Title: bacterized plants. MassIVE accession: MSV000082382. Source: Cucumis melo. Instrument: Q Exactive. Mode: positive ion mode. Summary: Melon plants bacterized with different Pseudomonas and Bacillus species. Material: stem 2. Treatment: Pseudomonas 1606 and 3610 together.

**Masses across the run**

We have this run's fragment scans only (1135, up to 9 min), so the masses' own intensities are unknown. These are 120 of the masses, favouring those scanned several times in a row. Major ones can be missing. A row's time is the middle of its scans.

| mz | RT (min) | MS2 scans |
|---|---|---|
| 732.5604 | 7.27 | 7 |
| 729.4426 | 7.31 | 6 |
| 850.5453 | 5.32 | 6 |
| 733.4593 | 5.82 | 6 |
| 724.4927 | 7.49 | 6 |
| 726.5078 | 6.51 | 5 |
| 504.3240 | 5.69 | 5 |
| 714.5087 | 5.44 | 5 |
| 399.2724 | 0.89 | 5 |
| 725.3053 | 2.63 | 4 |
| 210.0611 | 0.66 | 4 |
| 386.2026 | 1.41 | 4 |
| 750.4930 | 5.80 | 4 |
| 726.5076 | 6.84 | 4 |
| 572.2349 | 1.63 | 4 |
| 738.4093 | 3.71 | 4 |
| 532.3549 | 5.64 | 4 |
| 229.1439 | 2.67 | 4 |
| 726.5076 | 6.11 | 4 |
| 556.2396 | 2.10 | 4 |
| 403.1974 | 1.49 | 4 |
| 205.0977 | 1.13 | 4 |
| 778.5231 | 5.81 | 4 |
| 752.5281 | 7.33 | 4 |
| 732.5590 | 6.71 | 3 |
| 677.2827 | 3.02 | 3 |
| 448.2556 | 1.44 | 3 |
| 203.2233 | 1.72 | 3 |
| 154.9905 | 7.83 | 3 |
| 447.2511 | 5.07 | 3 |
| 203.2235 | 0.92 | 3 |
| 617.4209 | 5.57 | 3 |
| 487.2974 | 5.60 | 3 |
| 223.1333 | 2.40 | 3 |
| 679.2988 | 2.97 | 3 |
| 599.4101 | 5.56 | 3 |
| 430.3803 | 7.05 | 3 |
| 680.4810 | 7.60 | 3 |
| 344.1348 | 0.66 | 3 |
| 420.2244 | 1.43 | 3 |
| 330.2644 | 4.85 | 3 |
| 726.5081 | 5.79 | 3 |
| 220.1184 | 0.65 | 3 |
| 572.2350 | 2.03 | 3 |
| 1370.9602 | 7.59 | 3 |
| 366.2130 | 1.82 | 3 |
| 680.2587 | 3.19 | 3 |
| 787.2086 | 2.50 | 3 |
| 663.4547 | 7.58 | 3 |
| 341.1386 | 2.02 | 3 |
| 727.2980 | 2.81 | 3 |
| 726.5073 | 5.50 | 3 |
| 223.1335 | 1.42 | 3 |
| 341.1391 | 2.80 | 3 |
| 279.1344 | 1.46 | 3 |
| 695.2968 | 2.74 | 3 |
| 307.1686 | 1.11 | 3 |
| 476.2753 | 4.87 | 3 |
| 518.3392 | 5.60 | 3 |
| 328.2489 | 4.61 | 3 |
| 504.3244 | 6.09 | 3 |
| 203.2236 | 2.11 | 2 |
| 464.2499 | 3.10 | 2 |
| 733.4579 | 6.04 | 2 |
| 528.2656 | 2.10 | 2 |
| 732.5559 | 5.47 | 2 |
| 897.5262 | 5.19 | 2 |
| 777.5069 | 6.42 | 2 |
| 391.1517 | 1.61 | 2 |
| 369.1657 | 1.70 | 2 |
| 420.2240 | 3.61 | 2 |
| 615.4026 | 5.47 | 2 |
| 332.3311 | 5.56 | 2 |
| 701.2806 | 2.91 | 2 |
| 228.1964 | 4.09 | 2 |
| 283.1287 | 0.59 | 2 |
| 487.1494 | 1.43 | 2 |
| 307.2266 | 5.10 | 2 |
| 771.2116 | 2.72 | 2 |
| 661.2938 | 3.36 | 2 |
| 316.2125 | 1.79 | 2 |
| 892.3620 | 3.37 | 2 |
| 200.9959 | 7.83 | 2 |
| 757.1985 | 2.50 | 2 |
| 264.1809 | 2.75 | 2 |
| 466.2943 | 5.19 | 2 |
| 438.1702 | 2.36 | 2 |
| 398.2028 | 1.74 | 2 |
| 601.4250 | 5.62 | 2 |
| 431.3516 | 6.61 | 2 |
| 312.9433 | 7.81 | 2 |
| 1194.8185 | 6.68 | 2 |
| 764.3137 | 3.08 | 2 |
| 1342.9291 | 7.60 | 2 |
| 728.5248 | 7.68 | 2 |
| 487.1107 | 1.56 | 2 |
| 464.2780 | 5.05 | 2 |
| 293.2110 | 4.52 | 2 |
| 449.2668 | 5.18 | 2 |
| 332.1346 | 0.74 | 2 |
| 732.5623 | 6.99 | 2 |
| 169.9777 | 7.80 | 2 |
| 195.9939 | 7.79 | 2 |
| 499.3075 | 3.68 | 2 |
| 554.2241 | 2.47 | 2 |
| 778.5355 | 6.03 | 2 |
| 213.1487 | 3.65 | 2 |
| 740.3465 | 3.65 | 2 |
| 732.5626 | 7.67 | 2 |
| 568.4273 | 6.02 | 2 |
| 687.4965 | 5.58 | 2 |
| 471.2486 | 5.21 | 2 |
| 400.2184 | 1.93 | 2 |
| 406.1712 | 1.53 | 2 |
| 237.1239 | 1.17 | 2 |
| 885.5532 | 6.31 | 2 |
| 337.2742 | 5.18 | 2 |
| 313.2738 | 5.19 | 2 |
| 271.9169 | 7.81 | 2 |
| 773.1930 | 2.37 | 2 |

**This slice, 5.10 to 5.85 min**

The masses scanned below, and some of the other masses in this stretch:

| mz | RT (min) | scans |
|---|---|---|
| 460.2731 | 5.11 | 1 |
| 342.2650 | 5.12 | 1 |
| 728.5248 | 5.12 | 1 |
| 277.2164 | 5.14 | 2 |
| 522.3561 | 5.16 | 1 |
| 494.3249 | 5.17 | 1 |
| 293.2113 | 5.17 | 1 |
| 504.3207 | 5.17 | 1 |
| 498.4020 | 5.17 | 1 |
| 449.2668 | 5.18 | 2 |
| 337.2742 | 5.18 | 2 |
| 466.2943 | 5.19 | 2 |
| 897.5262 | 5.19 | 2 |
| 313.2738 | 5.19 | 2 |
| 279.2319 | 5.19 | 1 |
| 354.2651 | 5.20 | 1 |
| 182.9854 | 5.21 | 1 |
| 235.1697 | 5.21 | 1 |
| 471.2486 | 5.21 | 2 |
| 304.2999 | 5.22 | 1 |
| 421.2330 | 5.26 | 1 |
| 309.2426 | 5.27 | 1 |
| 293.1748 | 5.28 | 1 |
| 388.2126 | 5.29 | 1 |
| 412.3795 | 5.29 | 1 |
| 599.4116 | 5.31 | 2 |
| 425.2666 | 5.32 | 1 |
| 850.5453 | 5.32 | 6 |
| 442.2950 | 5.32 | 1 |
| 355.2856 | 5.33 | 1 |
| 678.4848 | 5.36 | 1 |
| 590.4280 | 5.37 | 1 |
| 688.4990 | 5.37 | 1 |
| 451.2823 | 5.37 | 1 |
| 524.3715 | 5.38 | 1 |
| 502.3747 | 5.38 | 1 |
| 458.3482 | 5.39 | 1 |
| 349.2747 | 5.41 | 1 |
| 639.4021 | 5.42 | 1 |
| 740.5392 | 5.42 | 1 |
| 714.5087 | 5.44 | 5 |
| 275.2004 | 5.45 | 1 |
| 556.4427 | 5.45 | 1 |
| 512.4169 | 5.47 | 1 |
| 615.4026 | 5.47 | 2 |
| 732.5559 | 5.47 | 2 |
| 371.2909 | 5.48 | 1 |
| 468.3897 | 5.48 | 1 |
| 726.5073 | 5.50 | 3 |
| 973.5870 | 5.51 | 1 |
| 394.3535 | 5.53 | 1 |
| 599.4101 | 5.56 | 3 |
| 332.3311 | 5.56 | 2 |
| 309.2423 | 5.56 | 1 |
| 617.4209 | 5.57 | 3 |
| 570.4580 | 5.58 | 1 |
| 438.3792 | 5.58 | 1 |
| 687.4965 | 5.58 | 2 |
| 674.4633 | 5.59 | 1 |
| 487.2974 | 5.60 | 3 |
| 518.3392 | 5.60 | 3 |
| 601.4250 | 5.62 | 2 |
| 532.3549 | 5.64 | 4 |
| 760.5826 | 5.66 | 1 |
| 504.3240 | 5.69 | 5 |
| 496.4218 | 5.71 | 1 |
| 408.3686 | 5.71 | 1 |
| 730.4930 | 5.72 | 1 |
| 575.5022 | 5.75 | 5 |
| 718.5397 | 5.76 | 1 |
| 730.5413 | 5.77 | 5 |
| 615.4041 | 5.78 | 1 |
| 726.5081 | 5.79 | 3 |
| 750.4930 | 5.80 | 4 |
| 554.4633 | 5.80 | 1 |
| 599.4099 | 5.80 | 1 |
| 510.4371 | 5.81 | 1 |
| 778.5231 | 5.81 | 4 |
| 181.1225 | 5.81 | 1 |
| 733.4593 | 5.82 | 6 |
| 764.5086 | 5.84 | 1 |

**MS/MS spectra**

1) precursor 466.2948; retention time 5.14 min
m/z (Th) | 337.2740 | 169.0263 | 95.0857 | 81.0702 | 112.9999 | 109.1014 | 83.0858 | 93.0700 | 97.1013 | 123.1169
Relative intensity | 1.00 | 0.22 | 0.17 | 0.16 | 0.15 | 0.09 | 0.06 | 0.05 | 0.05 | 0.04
Tentatively CCCCCC=CCC=CCCCCCCCC(=O)OCC(O)COP(=O)(O)OC or a related isomer (C22H41O7P, [M+NH4]+).
Fragment ions:
m/z 81.0702 C6H9+
m/z 83.0858 C6H11+
m/z 93.0700 C7H9+
m/z 95.0857 C7H11+
m/z 97.1013 C7H13+
m/z 109.1014 C8H13+
m/z 112.9999 CH6O4P+
m/z 123.1169 C9H15+
m/z 169.0263 C4H10O5P+
m/z 337.2740 C21H37O3+

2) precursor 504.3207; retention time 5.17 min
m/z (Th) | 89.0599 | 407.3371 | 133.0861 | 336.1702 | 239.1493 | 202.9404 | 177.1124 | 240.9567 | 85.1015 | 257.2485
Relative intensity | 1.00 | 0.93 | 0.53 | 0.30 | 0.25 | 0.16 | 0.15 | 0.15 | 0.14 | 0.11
[M+NH4]+ of C22H46O9S; probably C12-alkyl-5-ethoxy-sulfate, CCCCCCCCCCCCOCCOCCOCCOCCOCCOS(=O)(=O)O or a near isomer.
Fragment ions:
m/z 85.1015 C6H13+
m/z 89.0599 C4H9O2+
m/z 133.0861 C6H13O3+
m/z 177.1124 C8H17O4+
m/z 239.1493 C10H23O6+
m/z 257.2485 C16H33O2+
m/z 407.3371 C22H47O6+ loss of H3NO3S

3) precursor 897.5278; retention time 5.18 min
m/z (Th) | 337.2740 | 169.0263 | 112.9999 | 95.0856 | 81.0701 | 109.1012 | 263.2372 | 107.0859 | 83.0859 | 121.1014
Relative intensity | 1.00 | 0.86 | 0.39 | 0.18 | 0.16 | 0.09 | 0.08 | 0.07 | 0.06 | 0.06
Elutes with scan 1, and together they fit one molecule, C22H41O7P, as [M+NH4]+ there and [2M+H]+ here. So this ion is probably C44H83O14P2+.
Fragment ions:
m/z 81.0701 C6H9+
m/z 83.0859 C6H11+
m/z 95.0856 C7H11+
m/z 107.0859 C8H11+
m/z 109.1012 C8H13+
m/z 112.9999 CH6O4P+
m/z 121.1014 C9H13+
m/z 169.0263 C4H10O5P+
m/z 263.2372 C18H31O+
m/z 337.2740 C21H37O3+

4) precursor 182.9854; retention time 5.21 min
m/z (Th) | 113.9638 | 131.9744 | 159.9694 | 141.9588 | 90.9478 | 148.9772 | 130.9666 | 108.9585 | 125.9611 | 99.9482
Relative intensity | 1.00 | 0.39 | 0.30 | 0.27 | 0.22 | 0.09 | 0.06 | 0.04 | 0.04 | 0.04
Reads as inorganic or metal-containing ion.

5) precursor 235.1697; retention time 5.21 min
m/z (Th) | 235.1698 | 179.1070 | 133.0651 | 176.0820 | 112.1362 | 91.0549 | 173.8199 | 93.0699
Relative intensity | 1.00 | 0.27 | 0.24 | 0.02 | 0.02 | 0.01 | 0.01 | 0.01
Likely formula C15H22O2 ([M+H]+, ion C15H23O2+).
Fragment ions:
m/z 91.0549 C7H7+
m/z 93.0699 C7H9+
m/z 133.0651 C9H9O+
m/z 179.1070 C11H15O2+ loss of C4H8
m/z 235.1698 precursor

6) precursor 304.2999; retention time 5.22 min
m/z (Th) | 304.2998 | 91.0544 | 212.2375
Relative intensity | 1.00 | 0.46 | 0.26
[M]+ of C21H38N: Benzododecinium, CCCCCCCCCCCC[N+](C)(C)Cc1ccccc1, or an isomer much like it. Class: Benzene and substituted derivatives.
Fragment ions:
m/z 91.0544 C7H7+
m/z 212.2375 C14H30N+ loss of C7H8
m/z 304.2998 precursor

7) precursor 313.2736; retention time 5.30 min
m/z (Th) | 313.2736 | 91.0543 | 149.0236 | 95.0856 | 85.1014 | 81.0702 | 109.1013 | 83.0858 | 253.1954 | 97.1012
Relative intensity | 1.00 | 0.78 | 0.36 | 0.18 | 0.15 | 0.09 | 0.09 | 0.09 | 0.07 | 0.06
Likely the lipid MG 16:0 (C19H38O4, [M+H-H2O]+).
Fragment ions:
m/z 81.0702 C6H9+
m/z 83.0858 C6H11+
m/z 85.1014 C6H13+
m/z 91.0543 C7H7+
m/z 95.0856 C7H11+
m/z 97.1012 C7H13+
m/z 109.1013 C8H13+
m/z 313.2736 precursor

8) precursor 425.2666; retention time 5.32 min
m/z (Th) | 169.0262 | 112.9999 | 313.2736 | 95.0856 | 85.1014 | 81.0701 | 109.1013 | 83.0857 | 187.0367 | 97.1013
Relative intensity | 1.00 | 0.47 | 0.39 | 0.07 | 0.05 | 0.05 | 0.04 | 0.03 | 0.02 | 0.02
Tentatively CCCCCCCCCCCCCCCC(=O)OCC(O)COP(=O)(O)OC or a related isomer (C20H41O7P, [M+H]+).
Fragment ions:
m/z 81.0701 C6H9+
m/z 85.1014 C6H13+
m/z 95.0856 C7H11+
m/z 112.9999 CH6O4P+
m/z 169.0262 C4H10O5P+
m/z 313.2736 C19H37O3+

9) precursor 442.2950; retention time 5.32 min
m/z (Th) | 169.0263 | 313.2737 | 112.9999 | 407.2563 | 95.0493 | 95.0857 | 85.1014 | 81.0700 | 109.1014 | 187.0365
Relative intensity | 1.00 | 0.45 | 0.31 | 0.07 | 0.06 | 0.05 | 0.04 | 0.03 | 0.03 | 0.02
Tentatively CCCCCCCCCCCCCCCC(=O)OCC(O)COP(=O)(O)OC or a related isomer (C20H41O7P, [M+NH4]+).
Fragment ions:
m/z 85.1014 C6H13+
m/z 95.0493 C6H7O+
m/z 95.0857 C7H11+
m/z 112.9999 CH6O4P+
m/z 169.0263 C4H10O5P+
m/z 313.2737 C19H37O3+
m/z 407.2563 C20H40O6P+ loss of H2O + NH3

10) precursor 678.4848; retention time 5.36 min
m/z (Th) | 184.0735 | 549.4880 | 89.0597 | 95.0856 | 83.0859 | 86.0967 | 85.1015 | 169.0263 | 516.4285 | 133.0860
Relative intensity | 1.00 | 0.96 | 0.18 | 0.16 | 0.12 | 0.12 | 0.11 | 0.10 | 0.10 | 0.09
Small ions: 133.0860 C6H13O3+, 95.0856 C7H11+, 89.0597 C4H9O2+, 86.0967 C5H12N+, 85.1015 C6H13+, 83.0859 C6H11+. Often a marker: 89.0597 (polyethylene glycol unit); isomers are possible.

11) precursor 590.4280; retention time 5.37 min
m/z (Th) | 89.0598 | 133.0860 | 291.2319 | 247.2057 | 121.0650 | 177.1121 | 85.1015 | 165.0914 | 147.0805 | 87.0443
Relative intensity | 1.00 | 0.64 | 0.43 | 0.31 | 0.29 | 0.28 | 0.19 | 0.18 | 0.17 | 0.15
Tentatively CCCCCCCCCc1ccc(OCCOCCOCCOCCOCCOCCOCCOCCO)cc1 or a related isomer (C31H56O9, [M+NH4]+). Class: Phenol ethers.
Possible structures for C31H56O9 [M+NH4]+ (probability):
CCCCCCCCCc1ccc(OCCOCCOCCOCCOCCOCCOCCOCCO)cc1: 0.30
CCCCCCC(C)(C)c1ccc(OCCOCCOCCOCCOCCOCCOCCOCCO)cc1: 0.20
other: 0.50
Fragment ions:
m/z 85.1015 C6H13+
m/z 87.0443 C4H7O2+
m/z 121.0650 C8H9O+
m/z 147.0805 C10H11O+
m/z 165.0914 C10H13O2+
m/z 247.2057 C17H27O+
m/z 291.2319 C19H31O2+

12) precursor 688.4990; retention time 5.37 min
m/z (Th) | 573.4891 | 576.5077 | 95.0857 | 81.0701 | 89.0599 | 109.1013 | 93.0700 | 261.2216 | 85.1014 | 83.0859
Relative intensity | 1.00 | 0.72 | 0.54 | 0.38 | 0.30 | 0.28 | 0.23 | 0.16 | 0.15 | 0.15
Tentative composition C37H70NO10+. This spectrum alone may not be enough to confirm it.
Fragment ions:
m/z 81.0701 C6H9+
m/z 83.0859 C6H11+
m/z 85.1014 C6H13+
m/z 93.0700 C7H9+
m/z 95.0857 C7H11+
m/z 109.1013 C8H13+
m/z 261.2216 C18H29O+

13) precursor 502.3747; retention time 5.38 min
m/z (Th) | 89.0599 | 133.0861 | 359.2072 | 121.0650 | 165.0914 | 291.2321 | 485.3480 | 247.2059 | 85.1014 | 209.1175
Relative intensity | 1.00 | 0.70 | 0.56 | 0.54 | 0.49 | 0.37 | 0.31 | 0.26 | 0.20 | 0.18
Likely formula C27H48O7 ([M+NH4]+, ion C27H52NO7+).
Possible structures for C27H48O7 [M+NH4]+ (probability):
CCCCCCC(C)(C)c1ccc(OCCOCCOCCOCCOCCOCCO)cc1: 0.21
CCCCCCCCCc1ccc(OCCOCCOCCOCCOCCOCCO)cc1: 0.14
other: 0.65
Fragment ions:
m/z 85.1014 C6H13+
m/z 121.0650 C8H9O+
m/z 165.0914 C10H13O2+
m/z 209.1175 C12H17O3+
m/z 247.2059 C17H27O+
m/z 359.2072 C18H31O7+
m/z 485.3480 C27H49O7+ loss of NH3

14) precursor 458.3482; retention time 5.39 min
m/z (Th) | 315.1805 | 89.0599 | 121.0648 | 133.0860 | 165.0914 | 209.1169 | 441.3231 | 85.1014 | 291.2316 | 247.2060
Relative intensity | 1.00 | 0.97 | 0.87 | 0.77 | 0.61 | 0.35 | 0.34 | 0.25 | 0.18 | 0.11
Likely formula C25H44O6 ([M+NH4]+, ion C25H48NO6+).
Possible structures for C25H44O6 [M+NH4]+ (probability):
CCCCCCC(C)(C)c1ccc(OCCOCCOCCOCCOCCO)cc1: 0.28
CCCCCCCCCc1ccc(OCCOCCOCCOCCOCCO)cc1: 0.14
other: 0.58
Fragment ions:
m/z 85.1014 C6H13+
m/z 121.0648 C8H9O+
m/z 165.0914 C10H13O2+
m/z 209.1169 C12H17O3+
m/z 247.2060 C17H27O+
m/z 315.1805 C16H27O6+
m/z 441.3231 C25H45O6+ loss of NH3

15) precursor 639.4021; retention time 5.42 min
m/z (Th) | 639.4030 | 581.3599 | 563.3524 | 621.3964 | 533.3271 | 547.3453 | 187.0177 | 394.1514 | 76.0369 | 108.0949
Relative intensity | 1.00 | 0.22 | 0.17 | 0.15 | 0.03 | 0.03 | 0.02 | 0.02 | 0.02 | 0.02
Tentative composition C40H56NaO5+.

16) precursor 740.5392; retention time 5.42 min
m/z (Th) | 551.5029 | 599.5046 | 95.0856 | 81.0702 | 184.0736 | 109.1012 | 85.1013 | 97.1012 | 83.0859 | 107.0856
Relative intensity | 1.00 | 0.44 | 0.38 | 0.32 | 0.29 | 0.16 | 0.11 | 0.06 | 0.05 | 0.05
Small ions: 109.1012 C8H13+, 107.0856 C8H11+, 97.1012 C7H13+, 95.0856 C7H11+, 85.1013 C6H13+, 83.0859 C6H11+, 81.0702 C6H9+.

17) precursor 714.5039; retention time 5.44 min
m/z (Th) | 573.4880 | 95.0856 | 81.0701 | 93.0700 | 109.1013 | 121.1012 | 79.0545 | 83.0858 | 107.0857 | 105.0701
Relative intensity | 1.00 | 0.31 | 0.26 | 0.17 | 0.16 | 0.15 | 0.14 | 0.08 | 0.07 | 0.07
Ion formula C39H73NO8P+; adduct and structure open. Class: Glycerophospholipids.
Fragment ions:
m/z 79.0545 C6H7+
m/z 81.0701 C6H9+
m/z 83.0858 C6H11+
m/z 93.0700 C7H9+
m/z 95.0856 C7H11+
m/z 105.0701 C8H9+
m/z 107.0857 C8H11+
m/z 109.1013 C8H13+
m/z 121.1012 C9H13+
m/z 573.4880 C37H65O4+

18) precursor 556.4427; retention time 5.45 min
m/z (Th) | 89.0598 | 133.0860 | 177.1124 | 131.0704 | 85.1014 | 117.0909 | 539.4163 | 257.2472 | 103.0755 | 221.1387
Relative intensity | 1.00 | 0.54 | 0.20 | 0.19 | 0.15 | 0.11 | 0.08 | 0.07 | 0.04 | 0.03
Tentatively Octaethylene glycol monododecyl ether, CCCCCCCCCCCCOCCOCCOCCOCCOCCOCCOCCOCCO or a related isomer (C28H58O9, [M+NH4]+).
Fragment ions:
m/z 85.1014 C6H13+
m/z 89.0598 C4H9O2+
m/z 117.0909 C6H13O2+
m/z 131.0704 C6H11O3+
m/z 133.0860 C6H13O3+
m/z 177.1124 C8H17O4+
m/z 257.2472 C16H33O2+
m/z 539.4163 C28H59O9+ loss of NH3

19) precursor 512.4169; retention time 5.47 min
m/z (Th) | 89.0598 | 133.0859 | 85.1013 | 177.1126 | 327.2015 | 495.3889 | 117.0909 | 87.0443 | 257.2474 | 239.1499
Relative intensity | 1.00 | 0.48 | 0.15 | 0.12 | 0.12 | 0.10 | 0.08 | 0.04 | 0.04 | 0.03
[M+NH4]+ of C26H54O8; probably Dodecylheptaglycol, CCCCCCCCCCCCOCCOCCOCCOCCOCCOCCOCCO or a near isomer. Class: Organooxygen compounds.
Fragment ions:
m/z 85.1013 C6H13+
m/z 87.0443 C4H7O2+
m/z 89.0598 C4H9O2+
m/z 117.0909 C6H13O2+
m/z 133.0859 C6H13O3+
m/z 177.1126 C8H17O4+
m/z 327.2015 C14H31O8+
m/z 495.3889 C26H55O8+ loss of NH3

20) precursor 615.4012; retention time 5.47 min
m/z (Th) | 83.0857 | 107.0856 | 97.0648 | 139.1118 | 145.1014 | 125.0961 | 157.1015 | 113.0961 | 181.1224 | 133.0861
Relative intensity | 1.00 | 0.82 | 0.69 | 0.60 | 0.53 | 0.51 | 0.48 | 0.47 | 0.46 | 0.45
Small ions: 157.1015 C12H13+, 145.1014 C11H13+, 139.1118 C9H15O+, 133.0861 C6H13O3+, 125.0961 C8H13O+, 113.0961 C7H13O+, 107.0856 C8H11+, 97.0648 C6H9O+, 83.0857 C6H11+. Often a marker: 133.0861 (polyethylene glycol unit); isomers are possible.

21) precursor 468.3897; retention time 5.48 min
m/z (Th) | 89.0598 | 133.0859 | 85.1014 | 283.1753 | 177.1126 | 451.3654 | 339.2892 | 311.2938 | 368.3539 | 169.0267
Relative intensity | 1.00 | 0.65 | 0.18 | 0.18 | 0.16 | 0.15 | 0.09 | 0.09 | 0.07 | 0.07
Likely formula C24H50O7 ([M+NH4]+, ion C24H54NO7+).
Possible structures for C24H50O7 [M+NH4]+ (probability):
Hexaethylene glycol monododecyl ether, CCCCCCCCCCCCOCCOCCOCCOCCOCCOCCO: 0.38
CCCCCCCCCCC(C)OCCOCCOCCOCCOCCOCCO (in silico): 0.05
other: 0.57
Fragment ions:
m/z 85.1014 C6H13+
m/z 283.1753 C12H27O7+
m/z 339.2892 C21H39O3+
m/z 368.3539 C23H46NO2+

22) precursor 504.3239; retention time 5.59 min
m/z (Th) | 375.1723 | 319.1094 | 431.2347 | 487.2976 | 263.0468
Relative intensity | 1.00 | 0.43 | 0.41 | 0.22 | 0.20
Tentatively CC(C)(C)c1cc2c(c(C(C)(C)C)c1)OP(=O)(O)Oc1c(cc(C(C)(C)C)cc1C(C)(C)C)C2 (C29H43O4P, [M+NH4]+).
Possible structures for C29H43O4P [M+NH4]+ (probability):
CC(C)(C)c1cc2c(c(C(C)(C)C)c1)OP(=O)(O)Oc1c(cc(C(C)(C)C)cc1C(C)(C)C)C2: 0.63
other: 0.37
Fragment ions:
m/z 263.0468 C13H12O4P+
m/z 319.1094 C17H20O4P+
m/z 375.1723 C21H28O4P+
m/z 431.2347 C25H36O4P+ loss of C4H11N
m/z 487.2976 C29H44O4P+ loss of NH3

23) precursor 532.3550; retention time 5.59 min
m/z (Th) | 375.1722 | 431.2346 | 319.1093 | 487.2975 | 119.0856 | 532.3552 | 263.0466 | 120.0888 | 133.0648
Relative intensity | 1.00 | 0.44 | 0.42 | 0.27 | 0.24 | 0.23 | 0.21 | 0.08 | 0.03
Neutral losses: C2H7N to 487.2975. Small ions: 119.0856 C9H11+. Ranked ion formulas (unconfirmed): C31H51NO4P+ 0.25.

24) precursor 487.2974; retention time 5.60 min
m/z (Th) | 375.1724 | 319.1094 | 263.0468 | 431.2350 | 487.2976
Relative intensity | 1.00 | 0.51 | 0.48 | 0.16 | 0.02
Tentatively CC(C)(C)c1cc2c(c(C(C)(C)C)c1)OP(=O)(O)Oc1c(cc(C(C)(C)C)cc1C(C)(C)C)C2 (C29H43O4P, [M+H]+). Class: Organic phosphoric acids and derivatives.
Possible structures for C29H43O4P [M+H]+ (probability):
CC(C)(C)c1cc2c(c(C(C)(C)C)c1)OP(=O)(O)Oc1c(cc(C(C)(C)C)cc1C(C)(C)C)C2: 0.54
CC(C)(C)c1ccc2c(C(C)(C)C)c1Cc1c(C(C)(C)C)ccc(c1C(C)(C)C)OP(=O)(O)O2: 0.04
COP1(=O)Oc2c(cc(C(C)(C)C)cc2C(C)(C)C)-c2cc(C(C)(C)C)cc(C(C)(C)C)c2O1: 0.04
CC(C)(C)c1cc2c(c(C(C)(C)C)c1)Cc1c(cc(C(C)(C)C)cc1C(C)(C)C)OP(=O)(O)O2: 0.04
other: 0.34
Fragment ions:
m/z 263.0468 C13H12O4P+
m/z 319.1094 C17H20O4P+
m/z 375.1724 C21H28O4P+
m/z 431.2350 C25H36O4P+ loss of C4H8
m/z 487.2976 precursor

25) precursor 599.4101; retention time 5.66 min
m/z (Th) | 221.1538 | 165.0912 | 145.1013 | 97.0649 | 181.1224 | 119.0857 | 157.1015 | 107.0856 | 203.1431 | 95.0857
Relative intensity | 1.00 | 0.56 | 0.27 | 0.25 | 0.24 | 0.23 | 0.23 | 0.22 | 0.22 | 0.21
Tentative composition C40H55O4+.
Fragment ions:
m/z 95.0857 C7H11+
m/z 97.0649 C6H9O+
m/z 107.0856 C8H11+
m/z 119.0857 C9H11+
m/z 145.1013 C11H13+
m/z 157.1015 C12H13+
m/z 165.0912 C10H13O2+
m/z 181.1224 C11H17O2+
m/z 203.1431 C14H19O+
m/z 221.1538 C14H21O2+

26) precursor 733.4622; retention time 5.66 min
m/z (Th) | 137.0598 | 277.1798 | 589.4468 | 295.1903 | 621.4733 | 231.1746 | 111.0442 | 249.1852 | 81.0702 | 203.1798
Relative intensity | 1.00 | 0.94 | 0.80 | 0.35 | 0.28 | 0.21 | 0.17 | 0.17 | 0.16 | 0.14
Small ions: 111.0442 C6H7O2+, 81.0702 C6H9+.

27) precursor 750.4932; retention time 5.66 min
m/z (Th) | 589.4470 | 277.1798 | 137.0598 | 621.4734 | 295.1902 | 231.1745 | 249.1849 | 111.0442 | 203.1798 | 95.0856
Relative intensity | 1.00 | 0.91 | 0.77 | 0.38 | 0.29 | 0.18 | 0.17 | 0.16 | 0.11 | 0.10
Small ions: 111.0442 C6H7O2+, 95.0856 C7H11+. Ranked ion formulas (unconfirmed): C38H73NO11P+ 0.41.

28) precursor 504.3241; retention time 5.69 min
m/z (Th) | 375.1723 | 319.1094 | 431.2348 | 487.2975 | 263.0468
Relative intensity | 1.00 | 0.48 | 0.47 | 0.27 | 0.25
Tentatively CC(C)(C)c1cc2c(c(C(C)(C)C)c1)OP(=O)(O)Oc1c(cc(C(C)(C)C)cc1C(C)(C)C)C2 (C29H43O4P, [M+NH4]+).
Possible structures for C29H43O4P [M+NH4]+ (probability):
CC(C)(C)c1cc2c(c(C(C)(C)C)c1)OP(=O)(O)Oc1c(cc(C(C)(C)C)cc1C(C)(C)C)C2: 0.63
other: 0.37
Fragment ions:
m/z 263.0468 C13H12O4P+
m/z 319.1094 C17H20O4P+
m/z 375.1723 C21H28O4P+
m/z 431.2348 C25H36O4P+ loss of C4H11N
m/z 487.2975 C29H44O4P+ loss of NH3

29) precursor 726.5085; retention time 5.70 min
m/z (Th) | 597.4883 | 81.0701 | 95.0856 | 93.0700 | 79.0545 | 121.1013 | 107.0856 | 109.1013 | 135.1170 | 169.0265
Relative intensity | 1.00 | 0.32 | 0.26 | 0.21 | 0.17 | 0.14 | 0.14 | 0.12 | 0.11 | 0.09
Tentatively CCC=CCC=CCC=CCCCCCCCC(=O)OC(COC(=O)CCCCCCCC=CCC=CCCCCC)COP(=O)(O)OC or a related isomer (C40H69O8P, [M+NH4]+).
Fragment ions:
m/z 79.0545 C6H7+
m/z 81.0701 C6H9+
m/z 93.0700 C7H9+
m/z 95.0856 C7H11+
m/z 107.0856 C8H11+
m/z 109.1013 C8H13+
m/z 121.1013 C9H13+
m/z 135.1170 C10H15+
m/z 169.0265 C4H10O5P+
m/z 597.4883 C39H65O4+

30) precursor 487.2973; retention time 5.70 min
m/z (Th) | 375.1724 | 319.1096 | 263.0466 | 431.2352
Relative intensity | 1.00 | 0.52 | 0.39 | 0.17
Tentatively CC(C)(C)c1cc2c(c(C(C)(C)C)c1)OP(=O)(O)Oc1c(cc(C(C)(C)C)cc1C(C)(C)C)C2 (C29H43O4P, [M+H]+).
Possible structures for C29H43O4P [M+H]+ (probability):
CC(C)(C)c1cc2c(c(C(C)(C)C)c1)OP(=O)(O)Oc1c(cc(C(C)(C)C)cc1C(C)(C)C)C2: 0.54
CC(C)(C)c1ccc2c(C(C)(C)C)c1Cc1c(C(C)(C)C)ccc(c1C(C)(C)C)OP(=O)(O)O2: 0.04
COP1(=O)Oc2c(cc(C(C)(C)C)cc2C(C)(C)C)-c2cc(C(C)(C)C)cc(C(C)(C)C)c2O1: 0.04
CC(C)(C)c1cc2c(c(C(C)(C)C)c1)Cc1c(cc(C(C)(C)C)cc1C(C)(C)C)OP(=O)(O)O2: 0.04
other: 0.34
Fragment ions:
m/z 263.0466 C13H12O4P+
m/z 319.1096 C17H20O4P+
m/z 375.1724 C21H28O4P+
m/z 431.2352 C25H36O4P+ loss of C4H8

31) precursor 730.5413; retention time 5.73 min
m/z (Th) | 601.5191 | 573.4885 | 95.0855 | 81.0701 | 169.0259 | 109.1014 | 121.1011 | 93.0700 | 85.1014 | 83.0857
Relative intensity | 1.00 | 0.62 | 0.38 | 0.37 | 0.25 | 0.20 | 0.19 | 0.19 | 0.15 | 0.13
Tentative composition C40H77NO8P+.
Fragment ions:
m/z 81.0701 C6H9+
m/z 83.0857 C6H11+
m/z 85.1014 C6H13+
m/z 93.0700 C7H9+
m/z 95.0855 C7H11+
m/z 109.1014 C8H13+
m/z 121.1011 C9H13+
m/z 169.0259 C4H10O5P+
m/z 573.4885 C37H65O4+
m/z 601.5191 C39H69O4+

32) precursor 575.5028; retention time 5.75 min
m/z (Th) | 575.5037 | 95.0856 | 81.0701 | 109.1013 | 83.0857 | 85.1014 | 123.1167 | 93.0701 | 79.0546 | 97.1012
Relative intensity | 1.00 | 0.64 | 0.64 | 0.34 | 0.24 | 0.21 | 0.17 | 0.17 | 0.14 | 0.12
Ranked ion formulas (unconfirmed): C37H67O4+ 0.68. Assuming C37H67O4+: fragment formulas: 123.1167 C9H15+, 109.1013 C8H13+, 97.1012 C7H13+, 95.0856 C7H11+, 93.0701 C7H9+, 85.1014 C6H13+, 83.0857 C6H11+, 81.0701 C6H9+, 79.0546 C6H7+.

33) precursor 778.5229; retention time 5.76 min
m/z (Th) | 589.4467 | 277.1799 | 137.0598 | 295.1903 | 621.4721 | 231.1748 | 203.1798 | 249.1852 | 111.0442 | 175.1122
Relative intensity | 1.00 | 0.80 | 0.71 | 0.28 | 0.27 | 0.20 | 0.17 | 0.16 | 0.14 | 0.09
Small ions: 111.0442 C6H7O2+.

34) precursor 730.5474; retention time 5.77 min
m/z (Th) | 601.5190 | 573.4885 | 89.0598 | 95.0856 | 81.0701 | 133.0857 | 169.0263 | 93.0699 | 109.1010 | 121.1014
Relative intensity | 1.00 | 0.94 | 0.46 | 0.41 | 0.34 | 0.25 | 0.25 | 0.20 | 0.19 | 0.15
Tentative composition C40H76NO10+. This spectrum alone may not be enough to confirm it.
Fragment ions:
m/z 81.0701 C6H9+
m/z 93.0699 C7H9+
m/z 95.0856 C7H11+
m/z 109.1010 C8H13+
m/z 121.1014 C9H13+
m/z 573.4885 C37H65O4+
m/z 601.5190 C39H69O4+

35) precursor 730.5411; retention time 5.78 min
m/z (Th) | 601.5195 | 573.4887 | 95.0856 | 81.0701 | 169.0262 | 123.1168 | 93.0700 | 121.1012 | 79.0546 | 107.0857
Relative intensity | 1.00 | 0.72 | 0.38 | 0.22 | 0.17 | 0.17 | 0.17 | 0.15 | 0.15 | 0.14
Tentative composition C40H77NO8P+.
Fragment ions:
m/z 79.0546 C6H7+
m/z 81.0701 C6H9+
m/z 93.0700 C7H9+
m/z 95.0856 C7H11+
m/z 107.0857 C8H11+
m/z 121.1012 C9H13+
m/z 123.1168 C9H15+
m/z 169.0262 C4H10O5P+
m/z 573.4887 C37H65O4+
m/z 601.5195 C39H69O4+

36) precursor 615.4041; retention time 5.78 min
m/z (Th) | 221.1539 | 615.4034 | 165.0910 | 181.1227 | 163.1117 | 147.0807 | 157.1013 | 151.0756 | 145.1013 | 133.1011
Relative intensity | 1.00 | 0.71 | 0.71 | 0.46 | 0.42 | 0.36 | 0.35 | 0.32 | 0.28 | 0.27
Small ions: 163.1117 C11H15O+, 157.1013 C12H13+, 151.0756 C9H11O2+, 145.1013 C11H13+, 133.1011 C10H13+. Ranked ion formulas (unconfirmed): C40H55O5+ 0.39.

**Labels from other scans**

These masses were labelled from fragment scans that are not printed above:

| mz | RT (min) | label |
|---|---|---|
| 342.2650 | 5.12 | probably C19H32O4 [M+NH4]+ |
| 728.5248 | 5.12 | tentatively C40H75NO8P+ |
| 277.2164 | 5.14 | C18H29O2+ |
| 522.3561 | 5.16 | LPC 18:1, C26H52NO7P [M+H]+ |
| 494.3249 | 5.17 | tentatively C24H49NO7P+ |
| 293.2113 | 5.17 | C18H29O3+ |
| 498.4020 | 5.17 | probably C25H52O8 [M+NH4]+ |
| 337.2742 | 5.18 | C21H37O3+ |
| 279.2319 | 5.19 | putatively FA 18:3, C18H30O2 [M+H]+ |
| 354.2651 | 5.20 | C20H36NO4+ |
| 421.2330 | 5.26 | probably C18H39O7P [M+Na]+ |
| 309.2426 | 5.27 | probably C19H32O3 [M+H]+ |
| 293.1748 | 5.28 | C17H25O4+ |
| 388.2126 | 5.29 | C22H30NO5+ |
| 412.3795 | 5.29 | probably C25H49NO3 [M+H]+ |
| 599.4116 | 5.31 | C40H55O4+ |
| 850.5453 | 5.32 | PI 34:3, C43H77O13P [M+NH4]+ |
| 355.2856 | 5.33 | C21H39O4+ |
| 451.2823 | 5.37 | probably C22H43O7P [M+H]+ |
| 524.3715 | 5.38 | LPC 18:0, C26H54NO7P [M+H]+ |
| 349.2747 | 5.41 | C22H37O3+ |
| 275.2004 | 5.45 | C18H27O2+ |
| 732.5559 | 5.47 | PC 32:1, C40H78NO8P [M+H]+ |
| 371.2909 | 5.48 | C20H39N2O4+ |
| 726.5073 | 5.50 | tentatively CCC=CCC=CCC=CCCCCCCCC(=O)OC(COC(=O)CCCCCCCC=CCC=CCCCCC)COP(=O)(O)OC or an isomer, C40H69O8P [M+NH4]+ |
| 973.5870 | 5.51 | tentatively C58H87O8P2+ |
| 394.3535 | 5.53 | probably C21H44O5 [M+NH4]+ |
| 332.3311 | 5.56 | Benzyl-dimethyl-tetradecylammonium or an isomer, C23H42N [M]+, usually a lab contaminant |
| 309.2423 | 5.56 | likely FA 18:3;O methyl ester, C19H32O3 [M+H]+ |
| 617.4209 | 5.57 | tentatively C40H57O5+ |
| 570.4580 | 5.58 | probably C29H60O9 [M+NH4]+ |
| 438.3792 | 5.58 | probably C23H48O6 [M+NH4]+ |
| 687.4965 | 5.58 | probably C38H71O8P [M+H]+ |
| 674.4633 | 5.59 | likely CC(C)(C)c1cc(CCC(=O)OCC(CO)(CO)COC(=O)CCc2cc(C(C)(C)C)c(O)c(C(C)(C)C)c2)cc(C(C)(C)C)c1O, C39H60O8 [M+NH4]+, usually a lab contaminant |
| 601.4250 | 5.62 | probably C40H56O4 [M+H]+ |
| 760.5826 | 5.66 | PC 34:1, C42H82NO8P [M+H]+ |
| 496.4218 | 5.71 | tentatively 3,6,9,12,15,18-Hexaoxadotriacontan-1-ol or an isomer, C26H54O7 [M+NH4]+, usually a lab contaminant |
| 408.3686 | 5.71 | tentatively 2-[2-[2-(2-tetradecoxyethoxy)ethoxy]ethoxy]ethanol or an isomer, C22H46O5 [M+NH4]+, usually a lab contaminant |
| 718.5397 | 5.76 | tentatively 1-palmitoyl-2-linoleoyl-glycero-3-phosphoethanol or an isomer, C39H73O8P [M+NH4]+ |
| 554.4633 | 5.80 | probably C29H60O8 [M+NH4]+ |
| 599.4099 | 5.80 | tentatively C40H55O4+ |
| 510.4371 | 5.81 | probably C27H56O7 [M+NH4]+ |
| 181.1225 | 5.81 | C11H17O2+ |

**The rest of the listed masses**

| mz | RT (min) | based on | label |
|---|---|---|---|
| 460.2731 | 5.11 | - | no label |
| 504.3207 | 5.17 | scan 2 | likely C12-alkyl-5-ethoxy-sulfate or an isomer, C22H46O9S [M+NH4]+, usually a lab contaminant |
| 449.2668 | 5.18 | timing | probably [M+H]+ of the molecule that gives 466.2943 (tentatively CCCCCC=CCC=CCCCCCCCC(=O)OCC(O)COP(=O)(O)OC or an isomer) |
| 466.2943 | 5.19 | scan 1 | tentatively CCCCCC=CCC=CCCCCCCCC(=O)OCC(O)COP(=O)(O)OC or an isomer, C22H41O7P [M+NH4]+ |
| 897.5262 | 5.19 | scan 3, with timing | probably [2M+H]+ of the molecule that gives 466.2943 (tentatively CCCCCC=CCC=CCCCCCCCC(=O)OCC(O)COP(=O)(O)OC or an isomer) |
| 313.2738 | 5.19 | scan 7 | likely MG 16:0, C19H38O4 [M+H-H2O]+ |
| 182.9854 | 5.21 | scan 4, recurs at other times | probably an inorganic or metal-containing ion (perhaps background, or a peak's tail) |
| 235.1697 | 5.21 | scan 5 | probably C15H22O2 [M+H]+ |
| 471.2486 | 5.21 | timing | probably [M+Na]+ of the molecule that gives 466.2943 (tentatively CCCCCC=CCC=CCCCCCCCC(=O)OCC(O)COP(=O)(O)OC or an isomer) |
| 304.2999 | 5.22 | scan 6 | Benzododecinium or an isomer, C21H38N [M]+, usually a lab contaminant |
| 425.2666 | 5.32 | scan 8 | tentatively CCCCCCCCCCCCCCCC(=O)OCC(O)COP(=O)(O)OC or an isomer, C20H41O7P [M+H]+ |
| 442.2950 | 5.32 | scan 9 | tentatively CCCCCCCCCCCCCCCC(=O)OCC(O)COP(=O)(O)OC or an isomer, C20H41O7P [M+NH4]+ |
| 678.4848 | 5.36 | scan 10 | no label |
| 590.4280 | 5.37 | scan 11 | tentatively CCCCCCCCCc1ccc(OCCOCCOCCOCCOCCOCCOCCOCCO)cc1 or an isomer, C31H56O9 [M+NH4]+, usually a lab contaminant |
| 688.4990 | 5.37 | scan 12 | tentatively C37H70NO10+ |
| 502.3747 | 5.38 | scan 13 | probably C27H48O7 [M+NH4]+ |
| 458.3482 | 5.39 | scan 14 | probably C25H44O6 [M+NH4]+ |
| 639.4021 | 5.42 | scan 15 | tentatively C40H56NaO5+ |
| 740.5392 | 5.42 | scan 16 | no label |
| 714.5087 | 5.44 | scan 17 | C39H73NO8P+ |
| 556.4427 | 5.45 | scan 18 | tentatively Octaethylene glycol monododecyl ether or an isomer, C28H58O9 [M+NH4]+, usually a lab contaminant |
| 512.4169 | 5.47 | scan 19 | likely Dodecylheptaglycol or an isomer, C26H54O8 [M+NH4]+, usually a lab contaminant |
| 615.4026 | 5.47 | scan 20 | no label |
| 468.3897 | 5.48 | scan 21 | probably C24H50O7 [M+NH4]+ |
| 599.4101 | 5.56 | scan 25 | tentatively C40H55O4+ |
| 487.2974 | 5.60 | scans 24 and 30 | tentatively CC(C)(C)c1cc2c(c(C(C)(C)C)c1)OP(=O)(O)Oc1c(cc(C(C)(C)C)cc1C(C)(C)C)C2, C29H43O4P [M+H]+, usually a lab contaminant |
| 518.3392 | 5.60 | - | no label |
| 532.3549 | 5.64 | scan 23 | no label |
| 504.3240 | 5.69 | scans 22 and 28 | tentatively CC(C)(C)c1cc2c(c(C(C)(C)C)c1)OP(=O)(O)Oc1c(cc(C(C)(C)C)cc1C(C)(C)C)C2, C29H43O4P [M+NH4]+, usually a lab contaminant |
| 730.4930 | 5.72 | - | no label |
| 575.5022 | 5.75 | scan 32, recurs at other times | no label (perhaps background, or a peak's tail) |
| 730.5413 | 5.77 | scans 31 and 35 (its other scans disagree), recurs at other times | tentatively C40H77NO8P+ (perhaps background, or a peak's tail) |
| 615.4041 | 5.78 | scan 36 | no label |
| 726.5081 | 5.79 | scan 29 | tentatively CCC=CCC=CCC=CCCCCCCCC(=O)OC(COC(=O)CCCCCCCC=CCC=CCCCCC)COP(=O)(O)OC or an isomer, C40H69O8P [M+NH4]+ |
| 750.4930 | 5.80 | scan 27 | no label |
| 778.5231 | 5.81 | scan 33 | no label |
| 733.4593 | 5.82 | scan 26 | no label |
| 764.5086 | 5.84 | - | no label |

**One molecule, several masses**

- At 5.19 min, 4 masses probably come from one molecule, tentatively CCCCCC=CCC=CCCCCCCCC(=O)OCC(O)COP(=O)(O)OC or an isomer (C22H41O7P): 466.2943 [M+NH4]+, 449.2668 [M+H]+, 471.2486 [M+Na]+ and 897.5262 [2M+H]+.